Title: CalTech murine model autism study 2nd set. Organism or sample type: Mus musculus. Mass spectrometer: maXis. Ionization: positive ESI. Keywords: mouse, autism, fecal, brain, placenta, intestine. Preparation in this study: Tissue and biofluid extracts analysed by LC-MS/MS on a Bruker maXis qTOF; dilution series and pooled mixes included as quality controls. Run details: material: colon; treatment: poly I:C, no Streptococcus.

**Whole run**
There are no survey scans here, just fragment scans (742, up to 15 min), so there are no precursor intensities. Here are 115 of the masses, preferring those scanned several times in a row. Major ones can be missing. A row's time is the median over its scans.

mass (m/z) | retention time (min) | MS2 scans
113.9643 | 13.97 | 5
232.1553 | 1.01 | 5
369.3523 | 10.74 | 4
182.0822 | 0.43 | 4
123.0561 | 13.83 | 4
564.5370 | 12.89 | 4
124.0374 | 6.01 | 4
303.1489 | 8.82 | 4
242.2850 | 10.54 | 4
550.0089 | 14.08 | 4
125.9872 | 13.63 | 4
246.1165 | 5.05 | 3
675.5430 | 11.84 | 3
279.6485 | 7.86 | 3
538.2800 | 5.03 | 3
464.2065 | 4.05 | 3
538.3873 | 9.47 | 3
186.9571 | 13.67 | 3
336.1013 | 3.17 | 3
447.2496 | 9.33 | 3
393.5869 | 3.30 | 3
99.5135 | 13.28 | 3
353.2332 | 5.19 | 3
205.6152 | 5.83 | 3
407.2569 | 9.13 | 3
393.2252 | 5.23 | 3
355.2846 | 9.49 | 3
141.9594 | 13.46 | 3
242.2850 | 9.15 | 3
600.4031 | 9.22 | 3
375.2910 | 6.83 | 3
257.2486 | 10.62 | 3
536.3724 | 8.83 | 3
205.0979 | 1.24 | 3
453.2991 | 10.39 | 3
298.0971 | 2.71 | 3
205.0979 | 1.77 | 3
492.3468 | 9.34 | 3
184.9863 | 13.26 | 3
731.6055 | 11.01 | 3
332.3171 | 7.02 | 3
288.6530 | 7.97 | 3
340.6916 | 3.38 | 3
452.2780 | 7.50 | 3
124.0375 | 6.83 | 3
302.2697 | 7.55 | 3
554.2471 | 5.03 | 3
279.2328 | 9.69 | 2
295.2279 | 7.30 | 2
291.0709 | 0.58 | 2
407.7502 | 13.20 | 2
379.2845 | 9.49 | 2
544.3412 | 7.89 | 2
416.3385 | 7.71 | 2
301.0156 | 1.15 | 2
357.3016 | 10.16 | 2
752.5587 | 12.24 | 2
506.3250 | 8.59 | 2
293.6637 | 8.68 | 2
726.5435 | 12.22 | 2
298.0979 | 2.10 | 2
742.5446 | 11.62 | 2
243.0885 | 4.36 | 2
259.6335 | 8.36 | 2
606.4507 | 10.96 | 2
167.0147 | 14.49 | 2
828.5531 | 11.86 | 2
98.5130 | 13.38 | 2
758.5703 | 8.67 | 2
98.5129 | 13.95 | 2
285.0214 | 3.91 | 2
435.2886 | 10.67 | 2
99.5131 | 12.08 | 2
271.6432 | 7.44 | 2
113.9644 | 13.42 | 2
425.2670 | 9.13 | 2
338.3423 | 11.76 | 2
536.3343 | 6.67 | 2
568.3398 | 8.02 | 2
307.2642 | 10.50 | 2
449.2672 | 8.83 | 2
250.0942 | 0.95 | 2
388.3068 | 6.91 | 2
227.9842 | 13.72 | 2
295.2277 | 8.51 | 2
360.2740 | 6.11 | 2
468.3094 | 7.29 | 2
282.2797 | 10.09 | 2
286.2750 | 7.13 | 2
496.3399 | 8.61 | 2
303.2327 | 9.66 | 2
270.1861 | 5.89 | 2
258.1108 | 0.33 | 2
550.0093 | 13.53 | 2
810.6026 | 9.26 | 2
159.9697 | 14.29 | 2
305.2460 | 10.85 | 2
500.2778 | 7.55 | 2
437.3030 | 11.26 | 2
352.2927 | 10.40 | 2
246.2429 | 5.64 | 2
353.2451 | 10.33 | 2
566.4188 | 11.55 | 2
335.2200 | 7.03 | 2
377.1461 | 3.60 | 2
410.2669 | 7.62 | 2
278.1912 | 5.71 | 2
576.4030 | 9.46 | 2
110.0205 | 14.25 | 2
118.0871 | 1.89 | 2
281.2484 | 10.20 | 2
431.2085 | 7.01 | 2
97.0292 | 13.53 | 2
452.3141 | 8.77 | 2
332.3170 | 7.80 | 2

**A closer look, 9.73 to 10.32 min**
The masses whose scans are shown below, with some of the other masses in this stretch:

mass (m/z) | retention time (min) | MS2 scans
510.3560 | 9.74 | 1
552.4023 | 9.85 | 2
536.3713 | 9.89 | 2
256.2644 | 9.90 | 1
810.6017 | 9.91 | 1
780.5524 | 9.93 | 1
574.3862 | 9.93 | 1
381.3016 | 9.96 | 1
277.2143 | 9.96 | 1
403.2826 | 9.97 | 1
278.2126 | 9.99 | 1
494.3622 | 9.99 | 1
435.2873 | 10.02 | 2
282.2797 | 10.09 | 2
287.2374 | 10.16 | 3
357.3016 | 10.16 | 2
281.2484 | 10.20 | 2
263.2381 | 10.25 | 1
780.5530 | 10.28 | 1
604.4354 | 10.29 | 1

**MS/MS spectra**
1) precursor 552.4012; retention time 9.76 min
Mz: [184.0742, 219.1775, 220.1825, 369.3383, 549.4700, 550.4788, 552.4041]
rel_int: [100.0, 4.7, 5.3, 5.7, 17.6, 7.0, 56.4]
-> C28H59NO7P+; most likely C28H58NO7P as [M+H]+. No structure assigned.
Structure candidates for C28H58NO7P [M+H]+, most likely first: CCCCCCCCCCCCCCCCOC(C)(C)C(COP(=O)([O-])OCC[N+](C)(C)C)OC(C)=O: 0.10; something else: 0.90
Assigned peaks: 184.0742: C5H15NO4P+; 369.3383: C23H45O3+ loss of C5H14NO4P; 552.4041: C28H59NO7P+ (precursor)

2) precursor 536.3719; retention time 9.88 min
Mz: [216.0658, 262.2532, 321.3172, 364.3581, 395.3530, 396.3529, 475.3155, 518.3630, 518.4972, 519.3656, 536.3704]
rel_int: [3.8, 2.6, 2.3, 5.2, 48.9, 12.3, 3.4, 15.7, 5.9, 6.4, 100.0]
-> Fragments are those of a lysophosphatidylethanolamine. Mass fits LPE 22:1, C27H54NO7P, as [M+H]+.
Assigned peaks: 262.2532: C18H32N+; 321.3172: C22H41O+; 364.3581: C24H46NO+ loss of C3H9O6P; 395.3530: C25H47O3+ loss of C2H8NO4P; 518.3630: C27H53NO6P+ loss of H2O; 536.3704: C27H55NO7P+ (precursor)

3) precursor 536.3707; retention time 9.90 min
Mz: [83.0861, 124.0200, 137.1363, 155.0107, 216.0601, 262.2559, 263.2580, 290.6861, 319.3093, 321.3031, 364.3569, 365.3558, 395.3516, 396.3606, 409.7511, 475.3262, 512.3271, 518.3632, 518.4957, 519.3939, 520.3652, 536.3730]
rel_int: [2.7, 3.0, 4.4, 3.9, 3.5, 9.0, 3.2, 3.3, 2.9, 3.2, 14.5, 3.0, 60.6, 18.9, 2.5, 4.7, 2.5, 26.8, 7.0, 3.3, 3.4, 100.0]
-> LPE 22:1, C27H54NO7P, [M+H]+; lysophosphatidylethanolamine by its class-specific fragments.
Assigned peaks: 83.0861: C6H11+; 155.0107: C3H8O5P+; 364.3569: C24H46NO+ loss of C3H9O6P; 395.3516: C25H47O3+ loss of C2H8NO4P; 518.3632: C27H53NO6P+ loss of H2O; 536.3730: C27H55NO7P+ (precursor)

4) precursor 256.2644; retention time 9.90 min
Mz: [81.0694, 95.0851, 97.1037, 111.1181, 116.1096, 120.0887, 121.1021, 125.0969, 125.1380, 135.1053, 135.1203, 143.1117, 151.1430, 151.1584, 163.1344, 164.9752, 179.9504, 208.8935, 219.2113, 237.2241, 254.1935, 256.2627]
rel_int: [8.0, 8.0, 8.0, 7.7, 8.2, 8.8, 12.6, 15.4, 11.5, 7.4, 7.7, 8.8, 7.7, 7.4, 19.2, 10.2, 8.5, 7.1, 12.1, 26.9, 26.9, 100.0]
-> Ion formula probably C16H34NO+. A better scan would help confirm this.

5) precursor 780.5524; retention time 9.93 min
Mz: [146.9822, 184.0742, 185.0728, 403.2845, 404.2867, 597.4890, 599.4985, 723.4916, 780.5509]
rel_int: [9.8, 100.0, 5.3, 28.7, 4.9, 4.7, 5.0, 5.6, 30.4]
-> Ion formula probably C42H80NNaO8P+.
Assigned peaks: 146.9822: C2H5NaO4P+; 723.4916: C39H73NaO8P+ loss of C3H7N; 780.5509: C42H80NNaO8P+ (precursor)

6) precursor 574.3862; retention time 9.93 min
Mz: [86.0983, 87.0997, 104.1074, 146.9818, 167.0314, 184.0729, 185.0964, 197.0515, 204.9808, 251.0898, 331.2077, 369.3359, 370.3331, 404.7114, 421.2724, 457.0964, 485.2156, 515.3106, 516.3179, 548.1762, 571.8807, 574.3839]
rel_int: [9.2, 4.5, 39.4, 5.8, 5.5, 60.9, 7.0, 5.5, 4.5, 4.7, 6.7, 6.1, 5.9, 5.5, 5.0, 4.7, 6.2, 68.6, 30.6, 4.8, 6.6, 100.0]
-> Appears at about the same time as scan 1, and together they fit one molecule, C28H58NO7P, as [M+H]+ there and [M+Na]+ here. The ion is then C28H58NNaO7P+.
Structure candidates for C28H58NO7P [M+Na]+, most likely first: CC(C)CCCCCCCCCCCCCC(C)CC(=O)OCC(O)COP(=O)([O-])OCC[N+](C)(C)C: 0.10; CCCCCCCCCCCCCCCCOC(C)(C)C(COP(=O)([O-])OCC[N+](C)(C)C)OC(C)=O: 0.06; something else: 0.84
Assigned peaks: 104.1074: C5H14NO+; 146.9818: C2H5NaO4P+; 185.0964: C13H13O+; 369.3359: C23H45O3+; 370.3331: C22H44NO3+; 515.3106: C25H49NaO7P+ loss of C3H9N; 574.3839: C28H58NNaO7P+ (precursor)

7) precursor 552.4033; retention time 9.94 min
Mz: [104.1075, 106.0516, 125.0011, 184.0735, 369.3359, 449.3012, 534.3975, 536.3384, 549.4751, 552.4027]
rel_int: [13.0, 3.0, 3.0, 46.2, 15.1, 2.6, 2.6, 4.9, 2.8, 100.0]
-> Lipid: LPC 20:0 (C28H58NO7P, [M+H]+). Branching and the place of the chain on the backbone are not determined.
Assigned peaks: 104.1075: C5H14NO+; 125.0011: C2H6O4P+; 184.0735: C5H15NO4P+; 369.3359: C23H45O3+ loss of C5H14NO4P; 449.3012: C23H46O6P+ loss of C5H13NO; 534.3975: C28H57NO6P+ loss of H2O; 552.4027: C28H59NO7P+ (precursor)

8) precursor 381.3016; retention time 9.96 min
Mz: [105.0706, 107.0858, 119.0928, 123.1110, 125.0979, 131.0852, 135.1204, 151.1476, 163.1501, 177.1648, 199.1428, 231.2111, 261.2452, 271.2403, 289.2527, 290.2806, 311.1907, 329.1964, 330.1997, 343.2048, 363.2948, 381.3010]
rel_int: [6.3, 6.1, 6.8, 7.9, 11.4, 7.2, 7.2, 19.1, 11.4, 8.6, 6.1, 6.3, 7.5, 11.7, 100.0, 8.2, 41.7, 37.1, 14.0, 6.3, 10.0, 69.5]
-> Ion formula probably C23H41O4+.

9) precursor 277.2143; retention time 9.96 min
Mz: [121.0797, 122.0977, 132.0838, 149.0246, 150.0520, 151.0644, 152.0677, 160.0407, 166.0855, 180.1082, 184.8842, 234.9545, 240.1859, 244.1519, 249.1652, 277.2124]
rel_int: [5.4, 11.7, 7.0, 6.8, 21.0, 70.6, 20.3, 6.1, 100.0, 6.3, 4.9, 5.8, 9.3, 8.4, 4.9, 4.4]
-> Ion formula C16H30NaO2+; adduct and structure open. Another ion of the same compound would help confirm this. Some main peaks are unassigned, so the spectrum may be mixed.

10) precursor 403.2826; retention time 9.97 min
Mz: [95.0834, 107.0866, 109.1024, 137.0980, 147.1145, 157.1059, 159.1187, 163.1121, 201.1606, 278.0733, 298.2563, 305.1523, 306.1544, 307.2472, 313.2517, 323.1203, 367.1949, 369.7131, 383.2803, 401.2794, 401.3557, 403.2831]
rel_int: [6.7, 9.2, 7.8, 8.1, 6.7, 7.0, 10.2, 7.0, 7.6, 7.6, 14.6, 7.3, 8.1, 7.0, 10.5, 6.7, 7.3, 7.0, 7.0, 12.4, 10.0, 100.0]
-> Ion formula probably C23H40NaO4+. Another ion of the same compound would help confirm this.

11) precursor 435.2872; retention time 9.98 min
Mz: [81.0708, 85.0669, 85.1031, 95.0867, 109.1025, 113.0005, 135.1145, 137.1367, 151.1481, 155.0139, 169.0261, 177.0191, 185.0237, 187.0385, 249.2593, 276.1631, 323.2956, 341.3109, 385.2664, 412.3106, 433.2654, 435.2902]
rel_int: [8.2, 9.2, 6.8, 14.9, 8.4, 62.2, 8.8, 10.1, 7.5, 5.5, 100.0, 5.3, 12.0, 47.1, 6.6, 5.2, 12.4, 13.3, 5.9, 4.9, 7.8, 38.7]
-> Formula candidates: C22H44O6P+, score 0.52. The first would be C22H43O6P as [M+H]+. Assuming C22H44O6P+: fragments: 323.2956 C21H39O2+, 249.2593 C18H33+, 169.0261 C4H10O5P+, 151.1481 C11H19+, 113.0005 CH6O4P+, 109.1025 C8H13+, 95.0867 C7H11+, 81.0708 C6H9+.

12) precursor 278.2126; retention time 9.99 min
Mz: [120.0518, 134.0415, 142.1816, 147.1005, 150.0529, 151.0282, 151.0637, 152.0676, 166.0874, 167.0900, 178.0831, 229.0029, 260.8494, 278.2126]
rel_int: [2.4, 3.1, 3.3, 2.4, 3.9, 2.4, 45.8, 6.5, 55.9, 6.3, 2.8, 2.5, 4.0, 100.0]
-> [M+H]+ of C17H27NO2, probably 2-Ethylhexyl 4-(dimethylamino)benzoate, CCCCC(CC)COC(=O)c1ccc(N(C)C)cc1. Likely class: Benzene and substituted derivatives. A better scan would help confirm this.
Structure candidates for C17H27NO2 [M+H]+, most likely first: 2-Ethylhexyl 4-(dimethylamino)benzoate, CCCCC(CC)COC(=O)c1ccc(N(C)C)cc1: 0.76; octyl 4-(dimethylamino)benzoate, CCCCCCCCOC(=O)c1ccc(N(C)C)cc1: 0.03; octan-2-yl 4-(dimethylamino)benzoate, CCCCCCC(C)OC(=O)c1ccc(N(C)C)cc1: 0.03; something else: 0.18
Assigned peaks: 151.0637: C8H9NO2+•; 166.0874: C9H12NO2+ (piece *OC(=O)c1ccc(N(C)C)cc1); 278.2126: C17H28NO2+ (precursor)

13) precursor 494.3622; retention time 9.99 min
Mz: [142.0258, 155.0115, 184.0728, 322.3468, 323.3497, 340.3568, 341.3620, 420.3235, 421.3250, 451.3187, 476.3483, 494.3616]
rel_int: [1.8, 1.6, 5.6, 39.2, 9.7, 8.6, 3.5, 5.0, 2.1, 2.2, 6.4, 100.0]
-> Level 3: C25H52NO6P | [M+H]+ | LPE O-20:1 or isomer. Belongs to ether lysophosphatidylethanolamine.
Assigned peaks: 155.0115: C3H8O5P+; 322.3468: C22H44N+ loss of C3H9O6P; 340.3568: C22H46NO+ loss of C3H7O5P; 420.3235: C22H47NO4P+ loss of C3H6O2; 476.3483: C25H51NO5P+ loss of H2O; 494.3616: C25H53NO6P+ (precursor)

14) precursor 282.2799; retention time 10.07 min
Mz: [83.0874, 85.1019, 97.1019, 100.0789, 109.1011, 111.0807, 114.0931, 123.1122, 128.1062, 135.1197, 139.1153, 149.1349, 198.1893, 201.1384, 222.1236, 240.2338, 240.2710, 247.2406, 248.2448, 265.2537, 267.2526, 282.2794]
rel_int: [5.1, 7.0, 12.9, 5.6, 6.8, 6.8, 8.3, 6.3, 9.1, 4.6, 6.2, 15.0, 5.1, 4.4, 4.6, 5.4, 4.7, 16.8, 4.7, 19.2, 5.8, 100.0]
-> Probably FA 18:1 amide, C18H35NO, as [M+H]+.

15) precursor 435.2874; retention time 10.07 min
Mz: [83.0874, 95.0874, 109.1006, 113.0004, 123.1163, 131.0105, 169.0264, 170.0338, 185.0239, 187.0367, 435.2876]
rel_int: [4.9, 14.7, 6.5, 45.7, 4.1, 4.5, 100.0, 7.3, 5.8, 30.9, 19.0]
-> Formula candidates: C22H44O6P+, score 0.55. The first would be C22H43O6P as [M+H]+. Assuming C22H44O6P+: fragment formulas: 187.0367 C4H12O6P+, 169.0264 C4H10O5P+, 131.0105 CH8O5P+, 123.1163 C9H15+, 113.0004 CH6O4P+, 109.1006 C8H13+.

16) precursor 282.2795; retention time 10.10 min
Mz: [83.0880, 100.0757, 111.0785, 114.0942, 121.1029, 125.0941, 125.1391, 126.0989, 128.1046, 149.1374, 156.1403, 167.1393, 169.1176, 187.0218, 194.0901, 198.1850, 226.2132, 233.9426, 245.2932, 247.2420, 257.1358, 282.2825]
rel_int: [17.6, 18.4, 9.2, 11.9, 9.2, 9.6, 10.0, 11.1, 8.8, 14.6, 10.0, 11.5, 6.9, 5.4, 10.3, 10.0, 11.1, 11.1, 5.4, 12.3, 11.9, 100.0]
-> Ion formula C18H36NO+; adduct and structure open.

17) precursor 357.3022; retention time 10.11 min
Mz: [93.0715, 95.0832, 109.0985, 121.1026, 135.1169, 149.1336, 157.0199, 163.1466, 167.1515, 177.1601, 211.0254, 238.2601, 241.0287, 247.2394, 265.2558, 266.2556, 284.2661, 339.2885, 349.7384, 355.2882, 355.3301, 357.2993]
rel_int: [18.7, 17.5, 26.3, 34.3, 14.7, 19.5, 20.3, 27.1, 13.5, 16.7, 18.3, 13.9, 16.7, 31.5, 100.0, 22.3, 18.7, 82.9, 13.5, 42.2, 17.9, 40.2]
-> Ion formula C21H41O4+; adduct and structure open. Some main peaks are unassigned, so the spectrum may be mixed.

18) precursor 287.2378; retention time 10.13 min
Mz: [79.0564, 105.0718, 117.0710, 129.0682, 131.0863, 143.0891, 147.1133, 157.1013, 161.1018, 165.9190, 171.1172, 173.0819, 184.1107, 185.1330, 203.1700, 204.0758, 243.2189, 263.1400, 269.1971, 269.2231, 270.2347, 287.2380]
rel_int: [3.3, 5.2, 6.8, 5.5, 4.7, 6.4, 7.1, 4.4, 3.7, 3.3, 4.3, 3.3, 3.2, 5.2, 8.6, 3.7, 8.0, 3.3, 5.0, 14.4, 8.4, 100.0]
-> Ion formula C20H31O+; adduct and structure open.

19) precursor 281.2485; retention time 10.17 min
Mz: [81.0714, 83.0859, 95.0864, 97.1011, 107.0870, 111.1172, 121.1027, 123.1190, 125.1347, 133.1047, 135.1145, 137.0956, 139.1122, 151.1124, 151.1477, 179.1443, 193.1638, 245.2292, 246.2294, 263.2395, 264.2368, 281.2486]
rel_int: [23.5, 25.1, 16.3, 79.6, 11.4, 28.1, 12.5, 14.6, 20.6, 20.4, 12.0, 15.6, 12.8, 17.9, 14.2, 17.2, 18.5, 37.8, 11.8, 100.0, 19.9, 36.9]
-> Ion formula C18H33O2+; adduct and structure open. Likely class: Fatty Acyls.
Assigned peaks: 83.0859: C6H11+ loss of C12H22O2; 95.0864: C7H11+ loss of C11H22O2; 97.1011: C7H13+ loss of C11H20O2; 107.0870: C8H11+ loss of C10H22O2; 111.1172: C8H15+ loss of C10H18O2; 121.1027: C9H13+ loss of C9H20O2; 137.0956: C9H13O+ loss of C9H20O; 139.1122: C9H15O+ loss of C9H18O; 151.1124: C10H15O+ loss of C8H18O; 151.1477: C11H19+ loss of C7H14O2; 179.1443: C12H19O+ loss of C6H14O; 263.2395: C18H31O+ loss of H2O; 281.2486: C18H33O2+ (precursor)

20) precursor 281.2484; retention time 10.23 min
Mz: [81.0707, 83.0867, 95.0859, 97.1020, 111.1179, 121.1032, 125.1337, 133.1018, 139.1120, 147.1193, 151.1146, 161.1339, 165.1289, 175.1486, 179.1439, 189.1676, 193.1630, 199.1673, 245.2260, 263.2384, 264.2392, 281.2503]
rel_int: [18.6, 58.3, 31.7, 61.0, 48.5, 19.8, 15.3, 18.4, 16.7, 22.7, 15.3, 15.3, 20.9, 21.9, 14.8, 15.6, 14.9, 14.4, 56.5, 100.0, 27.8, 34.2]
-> C18H33O2+; most likely C18H32O2 as [M+H]+. No structure assigned. Likely class: Fatty Acyls.
Assigned peaks: 81.0707: C6H9+; 83.0867: C6H11+ loss of C12H22O2; 95.0859: C7H11+ loss of C11H22O2; 97.1020: C7H13+ loss of C11H20O2; 111.1179: C8H15+ loss of C10H18O2; 125.1337: C9H17+ loss of C9H16O2; 133.1018: C10H13+; 139.1120: C9H15O+ loss of C9H18O; 165.1289: C11H17O+ loss of C7H16O; 179.1439: C12H19O+ loss of C6H14O; 245.2260: C18H29+ loss of 2 H2O; 263.2384: C18H31O+ loss of H2O; 281.2503: C18H33O2+ (precursor)

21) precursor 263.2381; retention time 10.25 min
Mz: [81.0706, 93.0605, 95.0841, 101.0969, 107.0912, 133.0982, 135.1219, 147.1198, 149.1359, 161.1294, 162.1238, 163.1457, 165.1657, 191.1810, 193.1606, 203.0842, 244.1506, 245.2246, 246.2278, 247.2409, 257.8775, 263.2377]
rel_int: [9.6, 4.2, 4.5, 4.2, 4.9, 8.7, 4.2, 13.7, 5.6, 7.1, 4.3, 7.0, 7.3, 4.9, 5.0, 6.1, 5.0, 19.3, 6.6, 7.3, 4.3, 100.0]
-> Ion formula C18H31O+; adduct and structure open.

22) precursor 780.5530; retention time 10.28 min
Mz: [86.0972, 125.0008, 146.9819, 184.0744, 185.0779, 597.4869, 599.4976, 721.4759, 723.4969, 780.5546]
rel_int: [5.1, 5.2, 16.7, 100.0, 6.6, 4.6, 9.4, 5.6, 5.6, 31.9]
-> Ion formula probably C42H80NNaO8P+. Likely class: Glycerophospholipids.
Assigned peaks: 86.0972: C5H12N+; 146.9819: C2H5NaO4P+; 721.4759: C39H71NaO8P+ loss of C3H9N; 723.4969: C39H73NaO8P+ loss of C3H7N; 780.5546: C42H80NNaO8P+ (precursor)

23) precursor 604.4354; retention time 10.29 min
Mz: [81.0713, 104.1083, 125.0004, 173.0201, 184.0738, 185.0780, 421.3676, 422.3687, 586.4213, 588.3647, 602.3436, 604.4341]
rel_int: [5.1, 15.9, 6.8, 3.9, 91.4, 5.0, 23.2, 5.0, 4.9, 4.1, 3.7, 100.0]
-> Fragments are those of a lysophosphatidylcholine. Mass fits LPC 24:2, C32H62NO7P, as [M+H]+.
Assigned peaks: 81.0713: C6H9+; 104.1083: C5H14NO+; 125.0004: C2H6O4P+; 184.0738: C5H15NO4P+; 421.3676: C27H49O3+ loss of C5H14NO4P; 586.4213: C32H61NO6P+ loss of H2O; 604.4341: C32H63NO7P+ (precursor)

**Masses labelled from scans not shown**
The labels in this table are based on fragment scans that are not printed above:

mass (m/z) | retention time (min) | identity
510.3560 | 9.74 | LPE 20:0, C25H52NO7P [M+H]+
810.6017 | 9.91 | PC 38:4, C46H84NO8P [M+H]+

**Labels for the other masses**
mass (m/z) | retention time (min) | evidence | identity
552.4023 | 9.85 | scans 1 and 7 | LPC 20:0, C28H58NO7P [M+H]+
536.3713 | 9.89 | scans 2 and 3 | LPE 22:1, C27H54NO7P [M+H]+
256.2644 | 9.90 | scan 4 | tentatively C16H34NO+
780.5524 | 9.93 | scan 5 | tentatively C42H80NNaO8P+
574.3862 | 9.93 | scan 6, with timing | probably [M+Na]+ of the molecule that gives 552.4023 (LPC 20:0)
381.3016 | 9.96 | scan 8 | tentatively C23H41O4+
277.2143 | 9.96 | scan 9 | probably C16H30NaO2+ (the spectrum may be mixed)
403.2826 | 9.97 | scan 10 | tentatively C23H40NaO4+
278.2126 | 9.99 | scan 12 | likely 2-Ethylhexyl 4-(dimethylamino)benzoate, C17H27NO2 [M+H]+
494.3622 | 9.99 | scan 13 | tentatively LPE O-20:1 or an isomer, C25H52NO6P [M+H]+
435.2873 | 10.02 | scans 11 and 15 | unknown
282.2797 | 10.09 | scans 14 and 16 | likely FA 18:1 amide, C18H35NO [M+H]+, usually a lab contaminant
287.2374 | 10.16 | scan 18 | probably C20H31O+
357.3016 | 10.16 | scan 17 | probably C21H41O4+ (the spectrum may be mixed)
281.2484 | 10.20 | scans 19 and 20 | probably C18H32O2 [M+H]+
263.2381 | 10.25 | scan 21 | probably C18H31O+
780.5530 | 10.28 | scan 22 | tentatively C42H80NNaO8P+
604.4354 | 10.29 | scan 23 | LPC 24:2, C32H62NO7P [M+H]+

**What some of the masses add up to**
- At 9.85 min, 2 masses probably come from one molecule, LPC 20:0 (C28H58NO7P): 552.4023 [M+H]+ and 574.3862 [M+Na]+.